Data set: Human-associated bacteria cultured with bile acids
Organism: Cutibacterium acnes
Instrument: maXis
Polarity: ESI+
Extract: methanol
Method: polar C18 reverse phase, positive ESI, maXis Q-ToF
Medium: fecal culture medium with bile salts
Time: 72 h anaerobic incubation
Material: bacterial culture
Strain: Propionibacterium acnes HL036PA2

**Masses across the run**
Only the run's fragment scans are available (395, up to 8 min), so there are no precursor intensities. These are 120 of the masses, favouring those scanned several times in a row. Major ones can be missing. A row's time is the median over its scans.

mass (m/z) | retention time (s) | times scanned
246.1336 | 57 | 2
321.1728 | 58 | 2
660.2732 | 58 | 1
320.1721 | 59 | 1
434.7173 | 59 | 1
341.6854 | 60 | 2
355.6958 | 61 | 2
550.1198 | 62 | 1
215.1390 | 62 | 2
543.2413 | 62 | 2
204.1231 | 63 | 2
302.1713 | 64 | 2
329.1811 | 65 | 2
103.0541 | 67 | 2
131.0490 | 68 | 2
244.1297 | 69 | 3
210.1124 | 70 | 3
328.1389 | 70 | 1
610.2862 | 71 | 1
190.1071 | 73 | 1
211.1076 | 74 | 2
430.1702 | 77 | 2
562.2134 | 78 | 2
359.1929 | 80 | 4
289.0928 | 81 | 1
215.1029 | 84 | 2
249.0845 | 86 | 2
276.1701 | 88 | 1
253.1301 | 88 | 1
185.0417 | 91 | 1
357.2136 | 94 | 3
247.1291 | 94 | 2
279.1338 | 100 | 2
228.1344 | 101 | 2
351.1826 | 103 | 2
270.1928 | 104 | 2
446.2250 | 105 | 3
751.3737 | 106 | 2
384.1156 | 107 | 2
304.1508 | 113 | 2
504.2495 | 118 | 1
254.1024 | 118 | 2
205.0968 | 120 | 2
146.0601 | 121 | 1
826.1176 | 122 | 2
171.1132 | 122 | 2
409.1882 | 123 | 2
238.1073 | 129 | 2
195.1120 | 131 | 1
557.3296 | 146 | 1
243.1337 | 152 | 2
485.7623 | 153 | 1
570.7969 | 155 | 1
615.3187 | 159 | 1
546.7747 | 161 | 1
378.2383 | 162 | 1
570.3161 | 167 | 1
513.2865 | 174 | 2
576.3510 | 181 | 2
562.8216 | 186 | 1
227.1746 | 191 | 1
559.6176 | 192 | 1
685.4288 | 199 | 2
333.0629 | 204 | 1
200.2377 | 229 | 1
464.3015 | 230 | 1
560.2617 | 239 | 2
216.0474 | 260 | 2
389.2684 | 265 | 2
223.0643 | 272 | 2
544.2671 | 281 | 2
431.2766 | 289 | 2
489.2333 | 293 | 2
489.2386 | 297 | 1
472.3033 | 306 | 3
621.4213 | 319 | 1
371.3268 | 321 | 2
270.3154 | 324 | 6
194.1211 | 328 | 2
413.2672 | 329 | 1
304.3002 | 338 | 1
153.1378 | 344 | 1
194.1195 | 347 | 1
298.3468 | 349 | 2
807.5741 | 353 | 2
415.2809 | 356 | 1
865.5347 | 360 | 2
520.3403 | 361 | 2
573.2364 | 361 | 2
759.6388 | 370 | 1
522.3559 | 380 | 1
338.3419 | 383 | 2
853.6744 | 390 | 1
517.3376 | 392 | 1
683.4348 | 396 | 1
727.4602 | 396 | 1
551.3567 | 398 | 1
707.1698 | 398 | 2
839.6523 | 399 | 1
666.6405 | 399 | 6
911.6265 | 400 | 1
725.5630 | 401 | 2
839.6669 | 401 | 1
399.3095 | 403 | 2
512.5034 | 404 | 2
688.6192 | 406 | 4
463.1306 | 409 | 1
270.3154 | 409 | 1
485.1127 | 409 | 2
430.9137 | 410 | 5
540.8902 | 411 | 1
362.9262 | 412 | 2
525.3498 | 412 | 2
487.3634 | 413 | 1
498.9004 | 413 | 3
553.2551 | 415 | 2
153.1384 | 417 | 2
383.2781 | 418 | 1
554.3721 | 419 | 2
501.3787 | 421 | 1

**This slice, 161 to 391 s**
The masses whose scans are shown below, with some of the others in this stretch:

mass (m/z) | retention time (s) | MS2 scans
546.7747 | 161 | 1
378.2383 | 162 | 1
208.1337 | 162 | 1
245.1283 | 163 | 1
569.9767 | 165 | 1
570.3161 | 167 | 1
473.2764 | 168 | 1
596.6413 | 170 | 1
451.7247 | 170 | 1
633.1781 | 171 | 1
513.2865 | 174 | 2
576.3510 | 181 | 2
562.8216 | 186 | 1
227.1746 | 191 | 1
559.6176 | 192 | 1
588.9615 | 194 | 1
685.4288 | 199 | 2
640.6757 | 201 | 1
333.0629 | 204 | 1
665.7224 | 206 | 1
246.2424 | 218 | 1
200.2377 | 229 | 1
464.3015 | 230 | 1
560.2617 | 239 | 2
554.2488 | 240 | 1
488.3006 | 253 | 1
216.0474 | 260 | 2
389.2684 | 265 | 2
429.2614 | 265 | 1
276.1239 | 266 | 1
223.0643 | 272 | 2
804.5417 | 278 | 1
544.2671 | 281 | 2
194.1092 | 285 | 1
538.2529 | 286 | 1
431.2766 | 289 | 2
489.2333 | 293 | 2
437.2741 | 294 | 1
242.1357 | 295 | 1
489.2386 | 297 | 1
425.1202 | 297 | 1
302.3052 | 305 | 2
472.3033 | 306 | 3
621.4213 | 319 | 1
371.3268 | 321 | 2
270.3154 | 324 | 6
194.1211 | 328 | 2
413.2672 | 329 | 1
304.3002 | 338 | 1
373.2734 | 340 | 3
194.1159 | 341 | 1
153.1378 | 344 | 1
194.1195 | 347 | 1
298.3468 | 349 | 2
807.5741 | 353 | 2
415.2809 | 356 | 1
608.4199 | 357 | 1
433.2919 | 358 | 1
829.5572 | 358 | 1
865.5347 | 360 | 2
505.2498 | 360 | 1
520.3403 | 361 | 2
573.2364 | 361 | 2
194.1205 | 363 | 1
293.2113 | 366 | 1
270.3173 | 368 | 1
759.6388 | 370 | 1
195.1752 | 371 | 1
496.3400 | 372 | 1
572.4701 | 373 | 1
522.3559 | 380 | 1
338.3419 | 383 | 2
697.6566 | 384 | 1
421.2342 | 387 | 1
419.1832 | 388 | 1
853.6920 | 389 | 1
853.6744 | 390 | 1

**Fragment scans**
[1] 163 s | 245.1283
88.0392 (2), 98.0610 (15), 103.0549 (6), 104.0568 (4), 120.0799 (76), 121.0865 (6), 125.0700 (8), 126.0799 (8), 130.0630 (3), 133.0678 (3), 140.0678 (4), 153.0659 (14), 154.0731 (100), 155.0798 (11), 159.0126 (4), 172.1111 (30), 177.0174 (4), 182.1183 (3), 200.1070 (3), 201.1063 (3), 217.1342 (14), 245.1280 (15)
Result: Ion formula C14H17N2O2+; adduct and structure open. Estimated probability 1.00.
Peak formulas, by exact mass:
- 103.0549: C8H7+ (C6H10N2O2 lost)
- 120.0799: C8H10N+ (C6H7NO2 lost)
- 125.0700: C6H9N2O+ (C8H8O lost)
- 153.0659: C7H9N2O2+ (C7H8 lost)
- 154.0731: C7H10N2O2+•
- 172.1111: C12H14N+ (C2H3NO2 lost)
- 217.1342: C13H17N2O+ (CO lost)
- 245.1280: C14H17N2O2+ (precursor)

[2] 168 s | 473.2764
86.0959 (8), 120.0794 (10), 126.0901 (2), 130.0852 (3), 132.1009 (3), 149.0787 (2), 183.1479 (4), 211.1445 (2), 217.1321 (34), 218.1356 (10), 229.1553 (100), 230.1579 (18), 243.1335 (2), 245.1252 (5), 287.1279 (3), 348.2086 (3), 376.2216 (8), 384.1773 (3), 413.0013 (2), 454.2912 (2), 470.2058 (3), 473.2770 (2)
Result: Ion C25H37N4O5+, likely [M+H]+ of C25H36N4O5; structure open. Estimated probability 0.96.
Peak formulas, by exact mass:
- 86.0959: C5H12N+
- 217.1321: C13H17N2O+
- 229.1553: C11H21N2O3+
- 376.2216: C20H30N3O4+ (C5H7NO lost)
- 473.2770: C25H37N4O5+ (precursor)
Possible structures for C25H36N4O5 [M+H]+ (probability):
- CCC(C)C(NC(=O)C1CCCN1C(=O)C(Cc1ccccc1)NC(=O)C1CCCN1)C(=O)O (in silico) 19%
- CC(C)CC(NC(=O)C1CCCN1C(=O)C(Cc1ccccc1)NC(=O)C1CCCN1)C(=O)O (in silico) 3%
- none of these 78%

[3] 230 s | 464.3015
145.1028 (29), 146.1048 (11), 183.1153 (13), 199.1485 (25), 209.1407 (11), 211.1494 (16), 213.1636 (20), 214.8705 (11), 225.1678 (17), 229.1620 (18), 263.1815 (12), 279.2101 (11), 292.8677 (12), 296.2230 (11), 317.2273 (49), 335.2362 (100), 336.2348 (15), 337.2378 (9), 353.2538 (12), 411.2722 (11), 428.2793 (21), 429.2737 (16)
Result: Ion C26H42NO6+, likely [M+H]+ of C26H41NO6; structure open. Estimated probability 0.77. Class: Steroids and steroid derivatives.
Peak formulas, by exact mass:
- 199.1485: C15H19+
- 209.1407: C12H19NO2+•
- 213.1636: C16H21+
- 296.2230: C17H30NO3+ (C9H12O3 lost)
- 317.2273: C24H29+
- 335.2362: C24H31O+
- 353.2538: C20H35NO4+•
- 411.2722: C23H39O6+ (C3H3N lost)
- 428.2793: C26H38NO4+ (2 H2O lost)
Possible structures for C26H41NO6 [M+H]+ (probability):
- 7-oxo-glycodeoxycholate, CC(CCC(=O)NCC(=O)O)C1CCC2C3C(=O)CC4CC(O)CCC4(C)C3CC(O)C12C 15%
- CC(CCC(=O)NCC(=O)O)C1CCC2C3C(O)CC4CC(=O)CCC4(C)C3CC(O)C12C (in silico) 3%
- none of these 82%

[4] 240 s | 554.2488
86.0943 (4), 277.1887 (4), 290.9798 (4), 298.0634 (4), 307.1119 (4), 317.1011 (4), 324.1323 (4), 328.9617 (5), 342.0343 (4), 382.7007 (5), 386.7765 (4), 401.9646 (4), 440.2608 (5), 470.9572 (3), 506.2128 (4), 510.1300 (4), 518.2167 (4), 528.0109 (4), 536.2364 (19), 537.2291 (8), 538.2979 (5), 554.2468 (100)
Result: Neutral losses: H2O to 536.2364.

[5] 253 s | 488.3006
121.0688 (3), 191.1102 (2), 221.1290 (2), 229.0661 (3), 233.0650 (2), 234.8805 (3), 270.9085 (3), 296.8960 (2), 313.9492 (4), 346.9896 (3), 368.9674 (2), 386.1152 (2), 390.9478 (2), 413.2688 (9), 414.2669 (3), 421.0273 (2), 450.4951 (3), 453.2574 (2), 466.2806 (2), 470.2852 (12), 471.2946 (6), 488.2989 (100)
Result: Ion formula C26H43NNaO6+; adduct and structure open. A better scan would help confirm this.

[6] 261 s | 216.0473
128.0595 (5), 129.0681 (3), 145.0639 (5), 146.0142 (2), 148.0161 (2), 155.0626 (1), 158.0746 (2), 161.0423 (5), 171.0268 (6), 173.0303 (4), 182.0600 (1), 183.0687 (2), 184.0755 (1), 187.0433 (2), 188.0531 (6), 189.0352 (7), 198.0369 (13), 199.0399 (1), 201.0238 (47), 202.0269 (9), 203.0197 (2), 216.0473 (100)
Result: Ion C12H10NOS+, likely [M+H]+ of C12H9NOS; structure open. A better scan would help confirm this. Estimated probability 0.77.
Peak formulas, by exact mass:
- 145.0639: C10H9O+ (C2HNS lost)
- 161.0423: C10H9S+ (C2HNO lost)
- 171.0268: C11H7S+ (CH3NO lost)
- 188.0531: C11H10NS+ (CO lost)
- 198.0369: C12H8NS+ (H2O lost)
- 201.0238: C11H7NOS+•
- 216.0473: C12H10NOS+ (precursor)

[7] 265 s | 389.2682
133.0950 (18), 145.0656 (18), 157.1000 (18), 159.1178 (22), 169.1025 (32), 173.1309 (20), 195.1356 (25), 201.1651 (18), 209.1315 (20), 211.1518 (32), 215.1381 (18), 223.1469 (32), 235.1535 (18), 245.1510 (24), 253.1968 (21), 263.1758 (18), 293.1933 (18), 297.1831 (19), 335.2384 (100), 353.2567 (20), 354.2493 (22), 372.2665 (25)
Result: Ion formula C24H37O4+; adduct and structure open. Some main peaks are unassigned, so the spectrum may be mixed.

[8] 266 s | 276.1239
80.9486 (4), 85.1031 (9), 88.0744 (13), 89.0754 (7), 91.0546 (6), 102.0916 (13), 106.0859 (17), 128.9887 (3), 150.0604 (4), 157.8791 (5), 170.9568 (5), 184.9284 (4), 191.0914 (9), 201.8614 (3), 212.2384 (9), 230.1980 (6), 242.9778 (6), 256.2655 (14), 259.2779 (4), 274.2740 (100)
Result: By mass alone: 106.0859 C4H12NO2+, 102.0916 C5H12NO+, 91.0546 C7H7+.

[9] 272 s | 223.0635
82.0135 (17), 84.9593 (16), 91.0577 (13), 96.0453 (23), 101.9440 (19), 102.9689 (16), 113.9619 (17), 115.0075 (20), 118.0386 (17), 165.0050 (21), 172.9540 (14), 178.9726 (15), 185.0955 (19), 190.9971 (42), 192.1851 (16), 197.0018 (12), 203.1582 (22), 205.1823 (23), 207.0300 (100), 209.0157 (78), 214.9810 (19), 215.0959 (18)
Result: Best ion formula, uncertain: C9H19S3+. A better scan would help confirm this. Some main peaks are unassigned, so the spectrum may be mixed.

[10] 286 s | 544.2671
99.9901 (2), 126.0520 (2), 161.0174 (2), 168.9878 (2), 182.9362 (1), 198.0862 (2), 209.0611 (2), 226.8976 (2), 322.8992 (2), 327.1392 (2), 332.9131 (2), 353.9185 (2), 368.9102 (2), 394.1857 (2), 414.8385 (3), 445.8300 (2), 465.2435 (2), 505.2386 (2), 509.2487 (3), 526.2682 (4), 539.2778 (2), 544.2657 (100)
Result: Best ion formula, uncertain: C31H39NNaO6+. A better scan would help confirm this.

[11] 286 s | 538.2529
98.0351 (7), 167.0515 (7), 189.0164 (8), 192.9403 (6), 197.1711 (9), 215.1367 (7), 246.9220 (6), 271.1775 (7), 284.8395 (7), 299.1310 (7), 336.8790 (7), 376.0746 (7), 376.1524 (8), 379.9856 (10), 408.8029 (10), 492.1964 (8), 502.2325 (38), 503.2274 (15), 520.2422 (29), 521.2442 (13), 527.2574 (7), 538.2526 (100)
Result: Neutral losses: H2O to 520.2422, 2 H2O to 502.2325.

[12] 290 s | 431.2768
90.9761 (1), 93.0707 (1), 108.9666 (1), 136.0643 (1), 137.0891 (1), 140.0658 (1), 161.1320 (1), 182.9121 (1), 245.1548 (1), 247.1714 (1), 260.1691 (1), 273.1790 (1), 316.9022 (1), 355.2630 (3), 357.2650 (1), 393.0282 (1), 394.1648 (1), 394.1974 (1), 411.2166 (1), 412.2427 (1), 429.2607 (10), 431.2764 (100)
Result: Ion formula C24H40NaO5+; adduct and structure open.

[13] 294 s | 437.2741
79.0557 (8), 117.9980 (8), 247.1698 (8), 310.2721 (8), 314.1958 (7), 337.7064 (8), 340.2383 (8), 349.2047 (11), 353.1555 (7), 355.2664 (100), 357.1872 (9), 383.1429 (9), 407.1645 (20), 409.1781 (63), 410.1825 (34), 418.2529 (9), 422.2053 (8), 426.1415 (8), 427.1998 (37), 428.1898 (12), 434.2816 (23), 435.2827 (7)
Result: Best ion formula, uncertain: C25H41O4S+. A better scan would help confirm this. Some main peaks are unassigned, so the spectrum may be mixed.

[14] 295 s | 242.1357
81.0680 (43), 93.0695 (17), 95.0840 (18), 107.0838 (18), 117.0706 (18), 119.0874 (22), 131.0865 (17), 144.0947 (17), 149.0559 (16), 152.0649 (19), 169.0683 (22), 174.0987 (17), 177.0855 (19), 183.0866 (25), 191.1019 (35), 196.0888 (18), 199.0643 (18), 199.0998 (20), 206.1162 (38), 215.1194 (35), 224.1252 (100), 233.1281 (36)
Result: Neutral losses: H2O to 224.1252.

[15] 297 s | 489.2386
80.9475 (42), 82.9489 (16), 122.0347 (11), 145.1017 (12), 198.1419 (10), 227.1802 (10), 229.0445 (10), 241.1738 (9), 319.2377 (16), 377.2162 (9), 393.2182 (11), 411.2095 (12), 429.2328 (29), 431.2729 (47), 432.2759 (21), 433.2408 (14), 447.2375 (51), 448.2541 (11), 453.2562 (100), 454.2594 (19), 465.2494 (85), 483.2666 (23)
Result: By mass alone: 145.1017 C11H13+.

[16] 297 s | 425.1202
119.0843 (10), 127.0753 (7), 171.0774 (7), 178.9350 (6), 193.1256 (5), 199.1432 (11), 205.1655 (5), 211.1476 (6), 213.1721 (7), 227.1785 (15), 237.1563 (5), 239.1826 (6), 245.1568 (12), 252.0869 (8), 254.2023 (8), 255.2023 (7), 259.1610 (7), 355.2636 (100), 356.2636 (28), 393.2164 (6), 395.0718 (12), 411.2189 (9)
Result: Best ion formula, uncertain: C21H22NaO8+. A better scan would help confirm this. Some main peaks are unassigned, so the spectrum may be mixed.

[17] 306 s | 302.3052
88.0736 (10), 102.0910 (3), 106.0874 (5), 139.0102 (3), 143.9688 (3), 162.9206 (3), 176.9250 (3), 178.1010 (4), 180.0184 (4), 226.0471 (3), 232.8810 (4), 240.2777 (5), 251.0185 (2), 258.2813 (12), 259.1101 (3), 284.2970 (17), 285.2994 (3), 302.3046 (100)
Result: Ion C18H40NO2+, likely [M+H]+ of C18H39NO2; structure open.

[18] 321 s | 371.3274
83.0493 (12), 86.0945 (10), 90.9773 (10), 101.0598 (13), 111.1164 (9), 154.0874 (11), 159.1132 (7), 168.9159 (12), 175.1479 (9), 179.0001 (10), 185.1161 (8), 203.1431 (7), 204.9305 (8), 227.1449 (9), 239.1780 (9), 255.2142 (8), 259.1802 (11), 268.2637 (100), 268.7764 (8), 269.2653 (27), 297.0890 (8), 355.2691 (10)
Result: Best ion formula, uncertain: C21H43N2O3+. Estimated probability 0.67.
Peak formulas, by exact mass:
- 83.0493: C5H7O+
- 101.0598: C5H9O2+
- 111.1164: C8H15+
- 159.1132: C7H15N2O2+
- 175.1479: C13H19+
- 185.1161: C10H17O3+ (C11H26N2 lost)
- 203.1431: C14H19O+
- 268.2637: C17H34NO+ (C4H9NO2 lost)

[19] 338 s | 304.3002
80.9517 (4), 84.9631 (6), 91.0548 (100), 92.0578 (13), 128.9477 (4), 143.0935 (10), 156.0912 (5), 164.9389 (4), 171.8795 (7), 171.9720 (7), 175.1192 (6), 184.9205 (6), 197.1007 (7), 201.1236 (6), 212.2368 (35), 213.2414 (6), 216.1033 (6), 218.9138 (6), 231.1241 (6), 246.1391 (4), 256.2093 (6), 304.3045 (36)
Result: [M]+ of C21H38N; probably Benzododecinium, CCCCCCCCCCCC[N+](C)(C)Cc1ccccc1 or a near isomer. A better scan would help confirm this. Estimated probability 0.87.
Peak formulas, by exact mass:
- 91.0548: C7H7+
- 212.2368: C14H30N+ (C7H8 lost)

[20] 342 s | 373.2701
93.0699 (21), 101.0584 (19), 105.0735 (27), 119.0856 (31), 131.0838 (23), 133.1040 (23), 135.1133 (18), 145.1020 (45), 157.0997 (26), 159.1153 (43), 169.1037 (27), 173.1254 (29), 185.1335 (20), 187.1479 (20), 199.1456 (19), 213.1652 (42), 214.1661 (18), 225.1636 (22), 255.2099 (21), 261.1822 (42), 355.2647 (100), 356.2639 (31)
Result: By mass alone: 119.0856 C9H11+, 93.0699 C7H9+.

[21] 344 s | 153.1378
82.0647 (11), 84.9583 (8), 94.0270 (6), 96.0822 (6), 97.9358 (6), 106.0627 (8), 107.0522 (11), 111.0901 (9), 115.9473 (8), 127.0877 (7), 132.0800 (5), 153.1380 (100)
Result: Best ion formula, uncertain: C9H17N2+. A better scan would help confirm this.

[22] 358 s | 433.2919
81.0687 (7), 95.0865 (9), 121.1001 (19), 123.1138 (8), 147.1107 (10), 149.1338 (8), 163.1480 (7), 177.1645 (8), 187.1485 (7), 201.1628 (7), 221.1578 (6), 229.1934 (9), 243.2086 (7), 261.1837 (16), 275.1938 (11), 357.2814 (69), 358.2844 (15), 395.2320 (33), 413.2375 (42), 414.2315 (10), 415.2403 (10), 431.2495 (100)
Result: Best ion formula, uncertain: C24H42NaO5+. Another ion of the same compound would help confirm this. Some main peaks are unassigned, so the spectrum may be mixed.

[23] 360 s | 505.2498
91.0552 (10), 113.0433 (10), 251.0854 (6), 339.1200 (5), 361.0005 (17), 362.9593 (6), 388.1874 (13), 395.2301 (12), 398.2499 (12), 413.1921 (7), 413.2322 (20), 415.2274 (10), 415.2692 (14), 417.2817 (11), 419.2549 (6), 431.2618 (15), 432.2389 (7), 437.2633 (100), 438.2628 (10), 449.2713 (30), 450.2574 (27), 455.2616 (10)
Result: Best ion formula, uncertain: C25H37N4O5S+. A better scan would help confirm this. Some main peaks are unassigned, so the spectrum may be mixed.

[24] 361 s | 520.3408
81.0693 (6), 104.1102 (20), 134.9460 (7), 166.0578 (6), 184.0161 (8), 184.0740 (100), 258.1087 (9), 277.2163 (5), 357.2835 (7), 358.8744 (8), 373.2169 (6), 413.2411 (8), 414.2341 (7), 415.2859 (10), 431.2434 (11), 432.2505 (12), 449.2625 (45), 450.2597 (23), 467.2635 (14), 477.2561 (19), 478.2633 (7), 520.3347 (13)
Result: Ion C26H51NO7P+, likely [M+H]+ of C26H50NO7P; structure open. Estimated probability 0.76.
Peak formulas, by exact mass:
- 81.0693: C6H9+
- 184.0161: C7H7NO3P+
- 184.0740: C5H15NO4P+
- 258.1087: C8H21NO6P+
- 277.2163: C18H29O2+
- 415.2859: C26H39O4+
- 431.2434: C21H38NO6P+•
- 432.2505: C21H39NO6P+ (C5H12O lost)
- 450.2597: C21H41NO7P+ (C5H10 lost)
- 520.3347: C26H51NO7P+ (precursor)

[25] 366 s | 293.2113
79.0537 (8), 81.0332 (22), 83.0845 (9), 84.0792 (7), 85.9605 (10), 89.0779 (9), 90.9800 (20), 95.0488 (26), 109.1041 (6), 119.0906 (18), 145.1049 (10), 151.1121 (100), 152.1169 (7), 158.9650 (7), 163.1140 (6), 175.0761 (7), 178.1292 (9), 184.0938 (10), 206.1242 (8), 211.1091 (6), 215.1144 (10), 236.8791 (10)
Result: Ion C18H29O3+, likely [M+H]+ of C18H28O3; structure open. Estimated probability 0.77.
Peak formulas, by exact mass:
- 79.0537: C6H7+
- 81.0332: C5H5O+
- 83.0845: C6H11+
- 95.0488: C6H7O+ (C12H22O2 lost)
- 151.1121: C10H15O+ (C8H14O2 lost)
Possible structures for C18H28O3 [M+H]+ (probability):
- Mueggelone, CCC=CCC1OC1C=CC1CCCCCCCC(=O)O1 15%
- none of these 85%

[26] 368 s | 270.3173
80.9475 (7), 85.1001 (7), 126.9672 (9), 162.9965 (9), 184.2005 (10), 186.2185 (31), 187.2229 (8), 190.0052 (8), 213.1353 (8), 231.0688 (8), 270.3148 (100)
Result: Ion formula C18H40N+; adduct and structure open. A better scan would help confirm this.

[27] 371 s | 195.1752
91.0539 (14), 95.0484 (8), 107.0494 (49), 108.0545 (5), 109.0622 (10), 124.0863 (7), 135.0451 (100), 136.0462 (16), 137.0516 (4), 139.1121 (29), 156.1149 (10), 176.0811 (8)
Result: Ion C13H23O+, likely [M+H]+ of C13H22O; structure open. Some main peaks are unassigned, so the spectrum may be mixed.

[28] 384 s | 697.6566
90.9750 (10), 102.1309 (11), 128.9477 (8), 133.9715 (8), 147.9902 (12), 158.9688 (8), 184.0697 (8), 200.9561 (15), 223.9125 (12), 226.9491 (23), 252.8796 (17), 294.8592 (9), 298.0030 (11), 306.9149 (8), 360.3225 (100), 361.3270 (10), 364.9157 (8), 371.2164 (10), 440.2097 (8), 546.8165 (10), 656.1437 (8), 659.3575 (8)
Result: Ion formula C44H86N2NaO2+; adduct and structure open. A better scan would help confirm this.

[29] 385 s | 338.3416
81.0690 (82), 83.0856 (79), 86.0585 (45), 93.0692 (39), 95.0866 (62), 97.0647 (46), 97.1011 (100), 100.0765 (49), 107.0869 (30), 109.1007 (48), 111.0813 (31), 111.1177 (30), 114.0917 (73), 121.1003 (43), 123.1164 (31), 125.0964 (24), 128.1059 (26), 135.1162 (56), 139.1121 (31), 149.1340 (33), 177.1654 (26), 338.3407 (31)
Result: Ion C22H44NO+, likely [M+H]+ of C22H43NO; structure open. Estimated probability 0.95.
Peak formulas, by exact mass:
- 81.0690: C6H9+
- 83.0856: C6H11+
- 93.0692: C7H9+
- 97.0647: C6H9O+
- 97.1011: C7H13+
- 100.0765: C5H10NO+
- 109.1007: C8H13+
- 114.0917: C6H12NO+
- 121.1003: C9H13+
- 123.1164: C9H15+
- 125.0964: C8H13O+
- 128.1059: C7H14NO+
- 135.1162: C10H15+
- 139.1121: C9H15O+ (C13H29N lost)
- 338.3407: C22H44NO+ (precursor)

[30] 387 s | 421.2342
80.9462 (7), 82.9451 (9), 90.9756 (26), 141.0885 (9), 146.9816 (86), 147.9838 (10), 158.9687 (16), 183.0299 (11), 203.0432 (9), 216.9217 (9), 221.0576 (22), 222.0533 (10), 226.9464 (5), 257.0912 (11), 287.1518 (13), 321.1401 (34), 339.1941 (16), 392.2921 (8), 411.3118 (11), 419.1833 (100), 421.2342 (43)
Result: Ion formula C18H39NaO7P+; adduct and structure open.

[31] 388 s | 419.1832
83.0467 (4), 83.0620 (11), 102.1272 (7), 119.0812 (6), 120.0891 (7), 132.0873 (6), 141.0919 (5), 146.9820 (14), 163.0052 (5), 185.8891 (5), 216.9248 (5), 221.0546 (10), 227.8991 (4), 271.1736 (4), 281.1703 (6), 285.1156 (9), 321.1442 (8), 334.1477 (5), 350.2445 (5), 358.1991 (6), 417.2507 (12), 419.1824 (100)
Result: By mass alone: 119.0812 C4H11N2O2+, 102.1272 C6H16N+.

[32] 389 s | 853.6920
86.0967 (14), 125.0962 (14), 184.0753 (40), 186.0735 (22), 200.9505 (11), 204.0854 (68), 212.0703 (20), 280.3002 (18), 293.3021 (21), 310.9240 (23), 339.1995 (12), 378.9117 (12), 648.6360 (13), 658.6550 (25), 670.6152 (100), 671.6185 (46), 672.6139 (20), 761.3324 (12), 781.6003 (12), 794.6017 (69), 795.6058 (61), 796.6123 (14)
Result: By mass alone: 125.0962 C8H13O+, 86.0967 C5H12N+.

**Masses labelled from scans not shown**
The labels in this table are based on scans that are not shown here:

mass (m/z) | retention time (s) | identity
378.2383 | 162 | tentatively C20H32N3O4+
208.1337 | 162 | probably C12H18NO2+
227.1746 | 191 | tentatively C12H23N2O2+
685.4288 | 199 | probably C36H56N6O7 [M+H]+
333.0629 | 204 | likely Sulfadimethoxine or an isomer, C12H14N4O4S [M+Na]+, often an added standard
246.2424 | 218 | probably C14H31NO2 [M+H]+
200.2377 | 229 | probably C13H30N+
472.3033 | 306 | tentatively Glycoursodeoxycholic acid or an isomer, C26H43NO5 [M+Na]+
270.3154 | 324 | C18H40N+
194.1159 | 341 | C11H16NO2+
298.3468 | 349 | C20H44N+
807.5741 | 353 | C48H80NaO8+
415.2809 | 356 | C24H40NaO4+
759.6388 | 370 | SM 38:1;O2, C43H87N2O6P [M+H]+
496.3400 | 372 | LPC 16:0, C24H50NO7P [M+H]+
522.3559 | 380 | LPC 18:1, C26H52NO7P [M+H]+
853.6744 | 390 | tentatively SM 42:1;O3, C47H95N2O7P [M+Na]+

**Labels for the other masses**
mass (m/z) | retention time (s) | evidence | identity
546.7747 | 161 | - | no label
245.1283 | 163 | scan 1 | C14H17N2O2+
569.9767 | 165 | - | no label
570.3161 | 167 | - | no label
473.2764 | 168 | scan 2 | probably C25H36N4O5 [M+H]+
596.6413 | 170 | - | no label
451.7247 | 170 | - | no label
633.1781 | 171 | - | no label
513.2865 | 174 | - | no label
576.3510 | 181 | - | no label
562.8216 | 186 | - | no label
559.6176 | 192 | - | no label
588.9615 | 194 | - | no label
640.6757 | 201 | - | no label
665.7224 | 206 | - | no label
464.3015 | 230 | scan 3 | probably C26H41NO6 [M+H]+
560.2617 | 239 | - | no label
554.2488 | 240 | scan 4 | no label
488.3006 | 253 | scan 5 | probably C26H43NNaO6+
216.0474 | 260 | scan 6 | probably C12H9NOS [M+H]+
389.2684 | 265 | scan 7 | probably C24H37O4+ (the spectrum may be mixed)
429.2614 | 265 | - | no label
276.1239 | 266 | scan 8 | no label
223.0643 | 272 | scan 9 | tentatively C9H19S3+ (the spectrum may be mixed)
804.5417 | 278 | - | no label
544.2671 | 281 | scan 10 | tentatively C31H39NNaO6+
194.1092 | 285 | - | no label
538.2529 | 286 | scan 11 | no label
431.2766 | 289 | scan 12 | probably C24H40NaO5+
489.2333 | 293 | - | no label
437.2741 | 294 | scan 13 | tentatively C25H41O4S+ (the spectrum may be mixed)
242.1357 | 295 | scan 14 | no label
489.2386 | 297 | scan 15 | no label
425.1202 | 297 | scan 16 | tentatively C21H22NaO8+ (the spectrum may be mixed)
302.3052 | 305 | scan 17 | probably C18H39NO2 [M+H]+
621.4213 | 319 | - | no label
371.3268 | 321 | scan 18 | tentatively C21H43N2O3+
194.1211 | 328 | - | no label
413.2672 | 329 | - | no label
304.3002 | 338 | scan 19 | likely Benzododecinium or an isomer, C21H38N [M]+, usually a lab contaminant
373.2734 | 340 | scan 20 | no label
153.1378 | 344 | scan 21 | tentatively C9H17N2+
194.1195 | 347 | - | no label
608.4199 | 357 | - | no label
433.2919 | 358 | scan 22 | tentatively C24H42NaO5+ (the spectrum may be mixed)
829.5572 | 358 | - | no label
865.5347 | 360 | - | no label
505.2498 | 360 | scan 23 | tentatively C25H37N4O5S+ (the spectrum may be mixed)
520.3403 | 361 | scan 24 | probably C26H50NO7P [M+H]+
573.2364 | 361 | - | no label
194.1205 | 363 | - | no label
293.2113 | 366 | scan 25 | probably C18H28O3 [M+H]+
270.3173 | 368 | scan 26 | probably C18H40N+
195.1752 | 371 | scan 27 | probably C13H22O [M+H]+ (the spectrum may be mixed)
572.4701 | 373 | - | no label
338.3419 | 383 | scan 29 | probably C22H43NO [M+H]+
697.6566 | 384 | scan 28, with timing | probably [2M+Na]+ of the molecule that gives 338.3419 (C22H43NO)
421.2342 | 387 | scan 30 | probably C18H39NaO7P+
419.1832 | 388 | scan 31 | no label
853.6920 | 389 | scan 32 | no label

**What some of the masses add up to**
- At 383 s, 2 masses probably come from one molecule, C22H43NO: 338.3419 [M+H]+ and 697.6566 [2M+Na]+.